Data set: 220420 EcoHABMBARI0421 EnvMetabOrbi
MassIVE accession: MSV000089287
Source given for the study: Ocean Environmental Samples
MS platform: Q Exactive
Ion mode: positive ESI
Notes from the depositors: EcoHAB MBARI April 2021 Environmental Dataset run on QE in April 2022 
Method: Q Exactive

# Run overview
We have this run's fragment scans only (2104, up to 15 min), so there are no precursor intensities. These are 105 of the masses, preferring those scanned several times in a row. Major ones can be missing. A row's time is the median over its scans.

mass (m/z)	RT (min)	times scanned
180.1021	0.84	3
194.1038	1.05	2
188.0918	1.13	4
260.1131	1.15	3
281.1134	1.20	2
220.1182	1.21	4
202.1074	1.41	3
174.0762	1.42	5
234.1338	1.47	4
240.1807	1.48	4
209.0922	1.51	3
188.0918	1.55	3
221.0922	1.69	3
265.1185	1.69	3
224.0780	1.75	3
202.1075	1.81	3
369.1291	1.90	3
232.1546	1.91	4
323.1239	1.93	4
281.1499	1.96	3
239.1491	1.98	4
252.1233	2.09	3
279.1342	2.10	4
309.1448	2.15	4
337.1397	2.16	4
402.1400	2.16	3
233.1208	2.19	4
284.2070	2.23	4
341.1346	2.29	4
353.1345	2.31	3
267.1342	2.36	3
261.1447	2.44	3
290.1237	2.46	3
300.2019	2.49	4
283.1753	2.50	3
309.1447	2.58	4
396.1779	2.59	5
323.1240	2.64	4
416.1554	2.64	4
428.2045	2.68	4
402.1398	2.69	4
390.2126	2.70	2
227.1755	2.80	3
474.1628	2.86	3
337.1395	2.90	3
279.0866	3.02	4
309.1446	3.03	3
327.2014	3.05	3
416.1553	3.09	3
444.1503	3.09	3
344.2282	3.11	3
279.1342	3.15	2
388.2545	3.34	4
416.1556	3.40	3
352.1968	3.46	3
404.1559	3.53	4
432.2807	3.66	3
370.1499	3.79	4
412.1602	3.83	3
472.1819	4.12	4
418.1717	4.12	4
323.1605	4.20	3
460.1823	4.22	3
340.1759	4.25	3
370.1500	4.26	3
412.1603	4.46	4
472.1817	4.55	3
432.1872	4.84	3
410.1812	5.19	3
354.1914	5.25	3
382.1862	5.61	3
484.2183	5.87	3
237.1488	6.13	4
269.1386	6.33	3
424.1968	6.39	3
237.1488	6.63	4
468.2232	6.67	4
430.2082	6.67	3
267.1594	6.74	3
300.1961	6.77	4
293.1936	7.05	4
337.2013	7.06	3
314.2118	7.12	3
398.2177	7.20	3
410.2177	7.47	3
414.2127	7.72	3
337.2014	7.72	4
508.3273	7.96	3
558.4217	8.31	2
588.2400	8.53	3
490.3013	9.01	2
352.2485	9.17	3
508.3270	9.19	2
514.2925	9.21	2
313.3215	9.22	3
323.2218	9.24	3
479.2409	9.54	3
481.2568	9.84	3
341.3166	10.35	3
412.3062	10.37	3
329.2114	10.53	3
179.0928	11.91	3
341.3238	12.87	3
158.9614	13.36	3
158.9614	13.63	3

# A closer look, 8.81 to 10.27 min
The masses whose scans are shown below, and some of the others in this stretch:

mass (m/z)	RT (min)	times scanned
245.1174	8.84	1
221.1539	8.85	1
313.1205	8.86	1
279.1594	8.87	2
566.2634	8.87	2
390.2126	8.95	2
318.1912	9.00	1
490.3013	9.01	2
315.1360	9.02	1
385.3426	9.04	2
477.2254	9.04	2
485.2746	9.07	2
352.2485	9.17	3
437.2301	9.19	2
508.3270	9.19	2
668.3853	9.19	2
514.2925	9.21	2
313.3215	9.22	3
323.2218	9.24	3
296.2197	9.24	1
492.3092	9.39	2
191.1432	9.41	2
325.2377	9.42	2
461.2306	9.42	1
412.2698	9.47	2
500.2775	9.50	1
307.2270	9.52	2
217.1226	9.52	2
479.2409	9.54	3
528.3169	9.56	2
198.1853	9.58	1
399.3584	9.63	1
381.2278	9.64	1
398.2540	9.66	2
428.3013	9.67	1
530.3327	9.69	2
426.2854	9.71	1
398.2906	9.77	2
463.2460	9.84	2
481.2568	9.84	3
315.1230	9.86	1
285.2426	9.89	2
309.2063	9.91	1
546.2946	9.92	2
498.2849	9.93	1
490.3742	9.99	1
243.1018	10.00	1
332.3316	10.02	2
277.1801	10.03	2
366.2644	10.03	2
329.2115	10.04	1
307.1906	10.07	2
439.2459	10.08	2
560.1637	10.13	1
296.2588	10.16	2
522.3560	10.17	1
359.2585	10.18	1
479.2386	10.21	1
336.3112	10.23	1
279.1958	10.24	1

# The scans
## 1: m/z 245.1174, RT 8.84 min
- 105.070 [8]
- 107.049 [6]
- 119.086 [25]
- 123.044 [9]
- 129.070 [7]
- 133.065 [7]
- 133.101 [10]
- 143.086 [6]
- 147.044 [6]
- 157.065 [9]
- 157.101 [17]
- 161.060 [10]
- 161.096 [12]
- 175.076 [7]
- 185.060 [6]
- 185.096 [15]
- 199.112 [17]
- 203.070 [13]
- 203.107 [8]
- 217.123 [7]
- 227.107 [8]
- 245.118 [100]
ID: The ion is C15H17O3+.
Peak assignments:
  m/z 105.070 C8H9+
  m/z 107.049 C7H7O+
  m/z 119.086 C9H11+
  m/z 123.044 C7H7O2+
  m/z 129.070 C10H9+
  m/z 133.065 C9H9O+
  m/z 133.101 C10H13+
  m/z 143.086 C11H11+
  m/z 147.044 C9H7O2+
  m/z 157.065 C11H9O+
  m/z 157.101 C12H13+
  m/z 161.060 C10H9O2+
  m/z 161.096 C11H13O+
  m/z 175.076 C11H11O2+
  m/z 185.060 C12H9O2+
  m/z 185.096 C13H13O+
  m/z 199.112 C14H15O+
  m/z 203.070 C12H11O3+
  m/z 203.107 C13H15O2+
  m/z 217.123 C14H17O2+
  m/z 227.107 C15H15O2+
  m/z 245.118 C15H17O3+ (precursor)

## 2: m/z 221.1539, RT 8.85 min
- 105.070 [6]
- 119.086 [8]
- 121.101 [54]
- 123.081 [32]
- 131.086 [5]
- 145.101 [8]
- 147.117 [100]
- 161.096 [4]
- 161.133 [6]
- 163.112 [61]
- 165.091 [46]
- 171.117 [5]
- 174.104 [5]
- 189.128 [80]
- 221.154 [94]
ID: The ion is C14H21O2+.
Peak assignments:
  m/z 105.070 C8H9+
  m/z 119.086 C9H11+
  m/z 121.101 C9H13+
  m/z 123.081 C8H11O+
  m/z 131.086 C10H11+
  m/z 145.101 C11H13+
  m/z 147.117 C11H15+
  m/z 161.096 C11H13O+
  m/z 161.133 C12H17+
  m/z 163.112 C11H15O+
  m/z 165.091 C10H13O2+
  m/z 171.117 C13H15+
  m/z 189.128 C13H17O+
  m/z 221.154 C14H21O2+ (precursor)

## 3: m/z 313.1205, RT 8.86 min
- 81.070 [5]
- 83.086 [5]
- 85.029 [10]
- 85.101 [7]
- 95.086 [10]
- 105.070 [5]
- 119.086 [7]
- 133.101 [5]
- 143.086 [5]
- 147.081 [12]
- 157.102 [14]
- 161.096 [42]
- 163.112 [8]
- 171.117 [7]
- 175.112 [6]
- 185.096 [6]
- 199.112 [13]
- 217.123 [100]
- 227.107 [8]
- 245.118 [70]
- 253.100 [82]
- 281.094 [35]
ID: Ion C16H22ClO4+, likely [M+H]+ of C16H21ClO4; structure open.
Peak assignments:
  m/z 81.070 C6H9+
  m/z 83.086 C6H11+
  m/z 85.029 C4H5O2+
  m/z 85.101 C6H13+
  m/z 95.086 C7H11+
  m/z 105.070 C8H9+
  m/z 119.086 C9H11+
  m/z 133.101 C10H13+
  m/z 143.086 C11H11+
  m/z 147.081 C10H11O+
  m/z 157.102 C12H13+
  m/z 161.096 C11H13O+
  m/z 163.112 C11H15O+
  m/z 171.117 C13H15+
  m/z 175.112 C12H15O+
  m/z 185.096 C13H13O+
  m/z 199.112 C14H15O+
  m/z 217.123 C14H17O2+
  m/z 227.107 C15H15O2+
  m/z 245.118 C15H17O3+
  m/z 253.100 C14H18ClO2+
  m/z 281.094 C15H18ClO3+

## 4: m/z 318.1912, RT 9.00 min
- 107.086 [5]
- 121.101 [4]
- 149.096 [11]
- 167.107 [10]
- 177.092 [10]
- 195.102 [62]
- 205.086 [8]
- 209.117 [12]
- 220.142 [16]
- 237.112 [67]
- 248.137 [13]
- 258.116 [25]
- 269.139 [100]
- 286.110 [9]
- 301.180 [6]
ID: Ion C15H28NO6+, likely [M+NH4]+ of C15H24O6; structure open.
Peak assignments:
  m/z 107.086 C8H11+
  m/z 121.101 C9H13+
  m/z 149.096 C10H13O+
  m/z 167.107 C10H15O2+
  m/z 205.086 C12H13O3+
  m/z 209.117 C12H17O3+
  m/z 237.112 C13H17O4+
  m/z 269.139 C14H21O5+

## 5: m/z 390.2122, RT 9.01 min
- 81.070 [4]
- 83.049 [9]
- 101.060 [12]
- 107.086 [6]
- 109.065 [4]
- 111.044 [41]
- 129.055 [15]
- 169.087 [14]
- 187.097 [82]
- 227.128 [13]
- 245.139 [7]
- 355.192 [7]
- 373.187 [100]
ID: The ion is C18H32NO8+. This scan alone may not settle the call.
Peak assignments:
  m/z 81.070 C6H9+
  m/z 83.049 C5H7O+
  m/z 101.060 C5H9O2+
  m/z 107.086 C8H11+
  m/z 109.065 C7H9O+
  m/z 111.044 C6H7O2+
  m/z 129.055 C6H9O3+
  m/z 169.087 C9H13O3+
  m/z 187.097 C9H15O4+
  m/z 227.128 C12H19O4+
  m/z 245.139 C12H21O5+
  m/z 373.187 C18H29O8+

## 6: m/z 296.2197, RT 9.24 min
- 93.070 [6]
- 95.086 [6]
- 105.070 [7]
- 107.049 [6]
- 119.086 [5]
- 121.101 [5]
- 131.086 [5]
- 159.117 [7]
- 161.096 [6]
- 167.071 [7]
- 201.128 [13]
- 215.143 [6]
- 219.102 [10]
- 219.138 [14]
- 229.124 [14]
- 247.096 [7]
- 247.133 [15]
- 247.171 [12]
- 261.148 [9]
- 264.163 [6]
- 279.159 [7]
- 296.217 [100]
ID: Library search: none. No confident formula. By mass alone: 95.086 C7H11+, 93.070 C7H9+.

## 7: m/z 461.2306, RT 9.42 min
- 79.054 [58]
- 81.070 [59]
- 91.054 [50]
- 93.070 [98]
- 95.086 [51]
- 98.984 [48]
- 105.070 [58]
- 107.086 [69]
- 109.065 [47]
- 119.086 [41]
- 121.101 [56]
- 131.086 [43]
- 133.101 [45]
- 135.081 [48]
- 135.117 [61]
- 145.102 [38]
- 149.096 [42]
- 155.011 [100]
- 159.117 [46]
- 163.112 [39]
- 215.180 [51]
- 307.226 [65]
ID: The ion is C22H38O8P+. Another ion of the same compound would help confirm this.
Peak assignments:
  m/z 79.054 C6H7+
  m/z 81.070 C6H9+
  m/z 91.054 C7H7+
  m/z 93.070 C7H9+
  m/z 95.086 C7H11+
  m/z 98.984 H4O4P+
  m/z 105.070 C8H9+
  m/z 107.086 C8H11+
  m/z 109.065 C7H9O+
  m/z 119.086 C9H11+
  m/z 121.101 C9H13+
  m/z 131.086 C10H11+
  m/z 133.101 C10H13+
  m/z 135.081 C9H11O+
  m/z 135.117 C10H15+
  m/z 145.102 C11H13+
  m/z 149.096 C10H13O+
  m/z 155.011 C3H8O5P+
  m/z 159.117 C12H15+
  m/z 163.112 C11H15O+
  m/z 215.180 C16H23+

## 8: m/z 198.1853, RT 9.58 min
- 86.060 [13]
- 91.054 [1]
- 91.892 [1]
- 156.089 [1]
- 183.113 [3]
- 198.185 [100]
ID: Ion C12H24NO+, likely [M+H]+ of C12H23NO; structure open.
Chance of each structure for C12H23NO [M+H]+:
  Azacyclotridecan-2-one, O=C1CCCCCCCCCCCN1: 0.26
  other: 0.74
Peak assignments:
  m/z 86.060 C4H8NO+
  m/z 91.054 C7H7+
  m/z 198.185 C12H24NO+ (precursor)

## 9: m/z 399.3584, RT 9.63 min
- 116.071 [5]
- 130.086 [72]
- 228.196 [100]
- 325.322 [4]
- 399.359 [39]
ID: Ion C23H47N2O3+, likely [M+H]+ of C23H46N2O3; structure open. Likely class: Carboxylic acids and derivatives.
Peak assignments:
  m/z 116.071 C5H10NO2+
  m/z 130.086 C6H12NO2+
  m/z 228.196 C13H26NO2+
  m/z 325.322 C20H41N2O+
  m/z 399.359 C23H47N2O3+ (precursor)

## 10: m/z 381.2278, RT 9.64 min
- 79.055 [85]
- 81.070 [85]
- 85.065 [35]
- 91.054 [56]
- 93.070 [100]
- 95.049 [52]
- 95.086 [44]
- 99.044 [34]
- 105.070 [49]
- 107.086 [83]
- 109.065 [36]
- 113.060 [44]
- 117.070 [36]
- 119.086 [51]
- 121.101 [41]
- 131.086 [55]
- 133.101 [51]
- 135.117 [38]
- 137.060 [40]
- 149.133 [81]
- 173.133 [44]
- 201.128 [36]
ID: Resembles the [M+H]+ spectrum of a known compound (CC1C2=CC(=O)OC2(O)CC2C1C(O)CC1C(C)(CO)CCCC21C, m/z 351.2166); the precursor differs by +CH2O. Ion C21H33O6+, neutral C21H32O6. Treat the relationship as a lead only.
Peak assignments:
  m/z 79.055 C6H7+
  m/z 81.070 C6H9+
  m/z 85.065 C5H9O+
  m/z 91.054 C7H7+
  m/z 93.070 C7H9+
  m/z 95.049 C6H7O+
  m/z 95.086 C7H11+
  m/z 105.070 C8H9+
  m/z 107.086 C8H11+
  m/z 109.065 C7H9O+
  m/z 117.070 C9H9+
  m/z 119.086 C9H11+
  m/z 121.101 C9H13+
  m/z 131.086 C10H11+
  m/z 133.101 C10H13+
  m/z 135.117 C10H15+
  m/z 137.060 C8H9O2+
  m/z 173.133 C13H17+
  m/z 201.128 C14H17O+

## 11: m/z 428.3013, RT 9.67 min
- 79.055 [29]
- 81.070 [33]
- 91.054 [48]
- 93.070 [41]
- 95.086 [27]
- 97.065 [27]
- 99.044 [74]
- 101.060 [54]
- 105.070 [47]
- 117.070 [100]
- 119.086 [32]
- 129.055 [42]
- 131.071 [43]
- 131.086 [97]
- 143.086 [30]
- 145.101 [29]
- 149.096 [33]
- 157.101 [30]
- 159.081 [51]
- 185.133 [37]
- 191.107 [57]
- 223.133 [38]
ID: Ion C23H42NO6+, likely [M+NH4]+ of C23H38O6; structure open.
Peak assignments:
  m/z 79.055 C6H7+
  m/z 81.070 C6H9+
  m/z 91.054 C7H7+
  m/z 93.070 C7H9+
  m/z 95.086 C7H11+
  m/z 97.065 C6H9O+
  m/z 99.044 C5H7O2+
  m/z 101.060 C5H9O2+
  m/z 105.070 C8H9+
  m/z 117.070 C9H9+
  m/z 119.086 C9H11+
  m/z 129.055 C6H9O3+
  m/z 131.071 C6H11O3+
  m/z 131.086 C10H11+
  m/z 143.086 C11H11+
  m/z 145.101 C11H13+
  m/z 149.096 C10H13O+
  m/z 157.101 C12H13+
  m/z 159.081 C11H11O+
  m/z 185.133 C14H17+
  m/z 191.107 C12H15O2+
  m/z 223.133 C13H19O3+

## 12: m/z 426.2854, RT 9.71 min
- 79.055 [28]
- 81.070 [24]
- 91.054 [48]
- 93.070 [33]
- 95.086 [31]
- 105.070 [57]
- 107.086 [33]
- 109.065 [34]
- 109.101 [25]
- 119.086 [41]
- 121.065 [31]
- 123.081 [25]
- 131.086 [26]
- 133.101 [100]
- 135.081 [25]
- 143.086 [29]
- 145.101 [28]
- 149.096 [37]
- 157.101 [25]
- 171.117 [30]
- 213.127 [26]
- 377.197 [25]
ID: Ion C23H40NO6+, likely [M+NH4]+ of C23H36O6; structure open.
Peak assignments:
  m/z 79.055 C6H7+
  m/z 81.070 C6H9+
  m/z 91.054 C7H7+
  m/z 93.070 C7H9+
  m/z 95.086 C7H11+
  m/z 105.070 C8H9+
  m/z 107.086 C8H11+
  m/z 109.065 C7H9O+
  m/z 109.101 C8H13+
  m/z 119.086 C9H11+
  m/z 121.065 C8H9O+
  m/z 123.081 C8H11O+
  m/z 131.086 C10H11+
  m/z 133.101 C10H13+
  m/z 135.081 C9H11O+
  m/z 143.086 C11H11+
  m/z 145.101 C11H13+
  m/z 149.096 C10H13O+
  m/z 157.101 C12H13+
  m/z 171.117 C13H15+
  m/z 213.127 C15H17O+

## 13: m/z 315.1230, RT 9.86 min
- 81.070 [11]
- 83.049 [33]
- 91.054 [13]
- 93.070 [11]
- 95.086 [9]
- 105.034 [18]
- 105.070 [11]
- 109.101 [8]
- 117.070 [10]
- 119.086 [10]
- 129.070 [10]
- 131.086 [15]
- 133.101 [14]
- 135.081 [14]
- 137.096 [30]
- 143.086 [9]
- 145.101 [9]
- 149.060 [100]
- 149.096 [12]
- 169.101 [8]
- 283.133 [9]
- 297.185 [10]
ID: Tentative composition C18H19O5+.
Peak assignments:
  m/z 81.070 C6H9+
  m/z 83.049 C5H7O+
  m/z 91.054 C7H7+
  m/z 93.070 C7H9+
  m/z 95.086 C7H11+
  m/z 105.034 C7H5O+
  m/z 105.070 C8H9+
  m/z 109.101 C8H13+
  m/z 117.070 C9H9+
  m/z 119.086 C9H11+
  m/z 129.070 C10H9+
  m/z 131.086 C10H11+
  m/z 133.101 C10H13+
  m/z 135.081 C9H11O+
  m/z 137.096 C9H13O+
  m/z 143.086 C11H11+
  m/z 145.101 C11H13+
  m/z 149.060 C9H9O2+
  m/z 149.096 C10H13O+
  m/z 169.101 C13H13+

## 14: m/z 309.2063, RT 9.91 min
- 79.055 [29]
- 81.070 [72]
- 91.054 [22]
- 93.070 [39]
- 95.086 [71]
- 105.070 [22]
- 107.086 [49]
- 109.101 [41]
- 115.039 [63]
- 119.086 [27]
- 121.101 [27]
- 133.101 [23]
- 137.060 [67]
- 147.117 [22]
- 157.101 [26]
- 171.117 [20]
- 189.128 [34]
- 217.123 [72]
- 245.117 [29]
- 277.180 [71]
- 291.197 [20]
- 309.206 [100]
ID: The ion is C18H29O4+.
Peak assignments:
  m/z 79.055 C6H7+
  m/z 81.070 C6H9+
  m/z 91.054 C7H7+
  m/z 93.070 C7H9+
  m/z 95.086 C7H11+
  m/z 105.070 C8H9+
  m/z 107.086 C8H11+
  m/z 109.101 C8H13+
  m/z 115.039 C5H7O3+
  m/z 119.086 C9H11+
  m/z 121.101 C9H13+
  m/z 133.101 C10H13+
  m/z 137.060 C8H9O2+
  m/z 147.117 C11H15+
  m/z 157.101 C12H13+
  m/z 189.128 C13H17O+
  m/z 277.180 C17H25O3+
  m/z 309.206 C18H29O4+ (precursor)

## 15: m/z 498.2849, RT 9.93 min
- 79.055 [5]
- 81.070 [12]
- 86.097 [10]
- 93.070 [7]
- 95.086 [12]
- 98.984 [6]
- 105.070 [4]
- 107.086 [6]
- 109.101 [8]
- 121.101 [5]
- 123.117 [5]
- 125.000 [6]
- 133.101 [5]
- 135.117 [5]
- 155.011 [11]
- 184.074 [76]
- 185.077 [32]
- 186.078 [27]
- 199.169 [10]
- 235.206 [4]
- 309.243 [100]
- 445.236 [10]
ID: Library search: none. No confident formula. By mass alone: 133.101 C10H13+, 109.101 C8H13+, 107.086 C8H11+, 95.086 C7H11+, 93.070 C7H9+, 86.097 C5H12N+, 81.070 C6H9+.

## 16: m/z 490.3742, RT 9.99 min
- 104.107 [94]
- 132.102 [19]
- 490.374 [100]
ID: The ion is C26H52NO7+.
Peak assignments:
  m/z 104.107 C5H14NO+
  m/z 132.102 C6H14NO2+
  m/z 490.374 C26H52NO7+ (precursor)

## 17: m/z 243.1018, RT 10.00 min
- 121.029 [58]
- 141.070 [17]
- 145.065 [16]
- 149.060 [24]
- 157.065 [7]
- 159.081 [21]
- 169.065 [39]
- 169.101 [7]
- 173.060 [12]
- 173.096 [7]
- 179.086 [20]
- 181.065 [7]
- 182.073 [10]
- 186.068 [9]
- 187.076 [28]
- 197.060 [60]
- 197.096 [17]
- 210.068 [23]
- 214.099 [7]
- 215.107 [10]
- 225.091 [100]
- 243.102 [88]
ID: The ion is C15H15O3+.
Peak assignments:
  m/z 121.029 C7H5O2+
  m/z 141.070 C11H9+
  m/z 145.065 C10H9O+
  m/z 149.060 C9H9O2+
  m/z 157.065 C11H9O+
  m/z 159.081 C11H11O+
  m/z 169.065 C12H9O+
  m/z 169.101 C13H13+
  m/z 173.060 C11H9O2+
  m/z 173.096 C12H13O+
  m/z 179.086 C14H11+
  m/z 181.065 C13H9O+
  m/z 187.076 C12H11O2+
  m/z 197.060 C13H9O2+
  m/z 197.096 C14H13O+
  m/z 210.068 C14H10O2+•
  m/z 215.107 C14H15O2+
  m/z 225.091 C15H13O2+
  m/z 243.102 C15H15O3+ (precursor)

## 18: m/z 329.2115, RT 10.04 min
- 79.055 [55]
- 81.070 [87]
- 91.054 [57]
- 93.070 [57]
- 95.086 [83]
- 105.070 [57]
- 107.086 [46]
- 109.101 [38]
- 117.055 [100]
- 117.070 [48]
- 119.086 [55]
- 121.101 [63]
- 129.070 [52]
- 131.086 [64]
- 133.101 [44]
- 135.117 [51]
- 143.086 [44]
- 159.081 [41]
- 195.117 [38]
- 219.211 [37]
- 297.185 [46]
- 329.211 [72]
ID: The ion is C21H29O3+.
Peak assignments:
  m/z 79.055 C6H7+
  m/z 81.070 C6H9+
  m/z 91.054 C7H7+
  m/z 93.070 C7H9+
  m/z 95.086 C7H11+
  m/z 105.070 C8H9+
  m/z 107.086 C8H11+
  m/z 109.101 C8H13+
  m/z 117.055 C5H9O3+
  m/z 117.070 C9H9+
  m/z 119.086 C9H11+
  m/z 121.101 C9H13+
  m/z 129.070 C10H9+
  m/z 131.086 C10H11+
  m/z 133.101 C10H13+
  m/z 135.117 C10H15+
  m/z 143.086 C11H11+
  m/z 159.081 C11H11O+
  m/z 195.117 C15H15+
  m/z 297.185 C20H25O2+
  m/z 329.211 C21H29O3+ (precursor)

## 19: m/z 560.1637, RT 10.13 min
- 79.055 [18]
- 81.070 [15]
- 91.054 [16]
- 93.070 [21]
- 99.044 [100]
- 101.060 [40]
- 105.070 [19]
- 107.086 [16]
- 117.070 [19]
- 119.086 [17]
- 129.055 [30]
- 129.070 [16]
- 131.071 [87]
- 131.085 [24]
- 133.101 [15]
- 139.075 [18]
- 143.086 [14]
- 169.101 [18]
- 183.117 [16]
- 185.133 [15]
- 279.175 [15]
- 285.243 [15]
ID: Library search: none. No confident formula. By mass alone: 169.101 C13H13+, 143.086 C11H11+, 139.075 C8H11O2+, 133.101 C10H13+, 131.085 C10H11+, 131.071 C6H11O3+, 129.070 C10H9+, 129.055 C6H9O3+, 119.086 C9H11+, 117.070 C9H9+, 107.086 C8H11+, 105.070 C8H9+, 101.060 C5H9O2+, 99.044 C5H7O2+, 93.070 C7H9+, 91.054 C7H7+, 81.070 C6H9+, 79.055 C6H7+. Often a marker: 91.054 (benzyl or tropylium); isomers are possible.

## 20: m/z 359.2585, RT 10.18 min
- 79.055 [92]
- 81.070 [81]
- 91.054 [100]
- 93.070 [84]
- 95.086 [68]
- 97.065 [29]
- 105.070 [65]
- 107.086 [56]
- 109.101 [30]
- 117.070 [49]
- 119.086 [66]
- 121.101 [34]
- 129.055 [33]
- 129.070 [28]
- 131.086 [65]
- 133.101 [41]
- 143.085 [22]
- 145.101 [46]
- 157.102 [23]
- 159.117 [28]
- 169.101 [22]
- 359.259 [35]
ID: The ion is C23H35O3+.
Peak assignments:
  m/z 79.055 C6H7+
  m/z 81.070 C6H9+
  m/z 91.054 C7H7+
  m/z 93.070 C7H9+
  m/z 95.086 C7H11+
  m/z 97.065 C6H9O+
  m/z 105.070 C8H9+
  m/z 107.086 C8H11+
  m/z 109.101 C8H13+
  m/z 117.070 C9H9+
  m/z 119.086 C9H11+
  m/z 121.101 C9H13+
  m/z 129.055 C6H9O3+
  m/z 129.070 C10H9+
  m/z 131.086 C10H11+
  m/z 133.101 C10H13+
  m/z 143.085 C11H11+
  m/z 145.101 C11H13+
  m/z 157.102 C12H13+
  m/z 159.117 C12H15+
  m/z 169.101 C13H13+
  m/z 359.259 C23H35O3+ (precursor)

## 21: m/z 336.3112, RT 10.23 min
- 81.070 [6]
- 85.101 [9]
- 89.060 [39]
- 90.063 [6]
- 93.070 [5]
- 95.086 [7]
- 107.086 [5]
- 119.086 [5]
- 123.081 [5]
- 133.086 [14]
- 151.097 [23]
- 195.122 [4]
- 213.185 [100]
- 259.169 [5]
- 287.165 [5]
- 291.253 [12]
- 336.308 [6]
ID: The ion is C18H42NO4+. Much of the strong signal is not assigned to this ion.

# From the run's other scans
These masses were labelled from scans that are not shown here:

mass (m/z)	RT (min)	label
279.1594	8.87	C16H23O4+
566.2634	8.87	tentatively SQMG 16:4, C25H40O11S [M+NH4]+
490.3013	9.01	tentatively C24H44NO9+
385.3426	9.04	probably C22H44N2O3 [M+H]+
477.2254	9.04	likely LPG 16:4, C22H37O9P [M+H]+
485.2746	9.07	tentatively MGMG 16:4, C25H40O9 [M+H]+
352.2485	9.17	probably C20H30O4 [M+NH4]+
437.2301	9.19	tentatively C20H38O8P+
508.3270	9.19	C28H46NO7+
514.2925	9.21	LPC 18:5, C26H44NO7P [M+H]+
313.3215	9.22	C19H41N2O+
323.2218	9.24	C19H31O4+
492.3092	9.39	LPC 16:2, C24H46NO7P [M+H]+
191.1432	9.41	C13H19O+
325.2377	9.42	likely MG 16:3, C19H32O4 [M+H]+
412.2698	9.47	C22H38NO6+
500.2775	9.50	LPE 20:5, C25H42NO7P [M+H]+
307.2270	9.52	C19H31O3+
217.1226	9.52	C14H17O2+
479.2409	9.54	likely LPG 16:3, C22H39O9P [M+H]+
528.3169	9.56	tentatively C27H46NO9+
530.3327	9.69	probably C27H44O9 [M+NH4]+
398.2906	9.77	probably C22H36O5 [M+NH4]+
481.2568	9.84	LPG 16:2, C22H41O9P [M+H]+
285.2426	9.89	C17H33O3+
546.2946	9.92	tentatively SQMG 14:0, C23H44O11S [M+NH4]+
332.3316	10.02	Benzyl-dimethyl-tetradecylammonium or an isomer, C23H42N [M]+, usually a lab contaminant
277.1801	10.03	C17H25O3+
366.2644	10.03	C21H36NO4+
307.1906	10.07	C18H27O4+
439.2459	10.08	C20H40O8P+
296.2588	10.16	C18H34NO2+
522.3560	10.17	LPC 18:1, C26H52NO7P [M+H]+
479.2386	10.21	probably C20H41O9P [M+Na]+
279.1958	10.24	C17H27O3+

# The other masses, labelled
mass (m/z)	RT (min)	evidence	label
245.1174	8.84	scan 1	C15H17O3+
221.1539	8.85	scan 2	C14H21O2+
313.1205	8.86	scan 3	probably C16H21ClO4 [M+H]+
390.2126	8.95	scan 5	probably C18H32NO8+
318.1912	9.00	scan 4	probably C15H24O6 [M+NH4]+
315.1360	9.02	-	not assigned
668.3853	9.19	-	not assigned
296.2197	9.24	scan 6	not assigned
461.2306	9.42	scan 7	probably C22H38O8P+
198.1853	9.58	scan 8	probably C12H23NO [M+H]+
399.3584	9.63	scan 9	probably C23H46N2O3 [M+H]+
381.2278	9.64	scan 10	probably C21H32O6 [M+H]+
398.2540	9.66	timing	probably [M+NH4]+ of the molecule that gives 381.2278 (C21H32O6)
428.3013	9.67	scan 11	probably C23H38O6 [M+NH4]+
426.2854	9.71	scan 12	probably C23H36O6 [M+NH4]+
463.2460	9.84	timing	probably [M+H-H2O]+ of the molecule that gives 481.2568 (LPG 16:2)
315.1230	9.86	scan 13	tentatively C18H19O5+
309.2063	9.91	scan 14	C18H29O4+
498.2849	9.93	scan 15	not assigned
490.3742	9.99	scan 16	C26H52NO7+
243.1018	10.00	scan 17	C15H15O3+
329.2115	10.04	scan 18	C21H29O3+
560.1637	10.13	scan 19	not assigned
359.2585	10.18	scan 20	C23H35O3+
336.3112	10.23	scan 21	probably C18H42NO4+ (the spectrum may be mixed)

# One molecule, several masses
- At 9.64 min, 2 masses probably come from one molecule, C21H32O6: 381.2278 [M+H]+ and 398.2540 [M+NH4]+.
- At 9.84 min, 2 masses probably come from one molecule, LPG 16:2 (C22H41O9P): 481.2568 [M+H]+ and 463.2460 [M+H-H2O]+.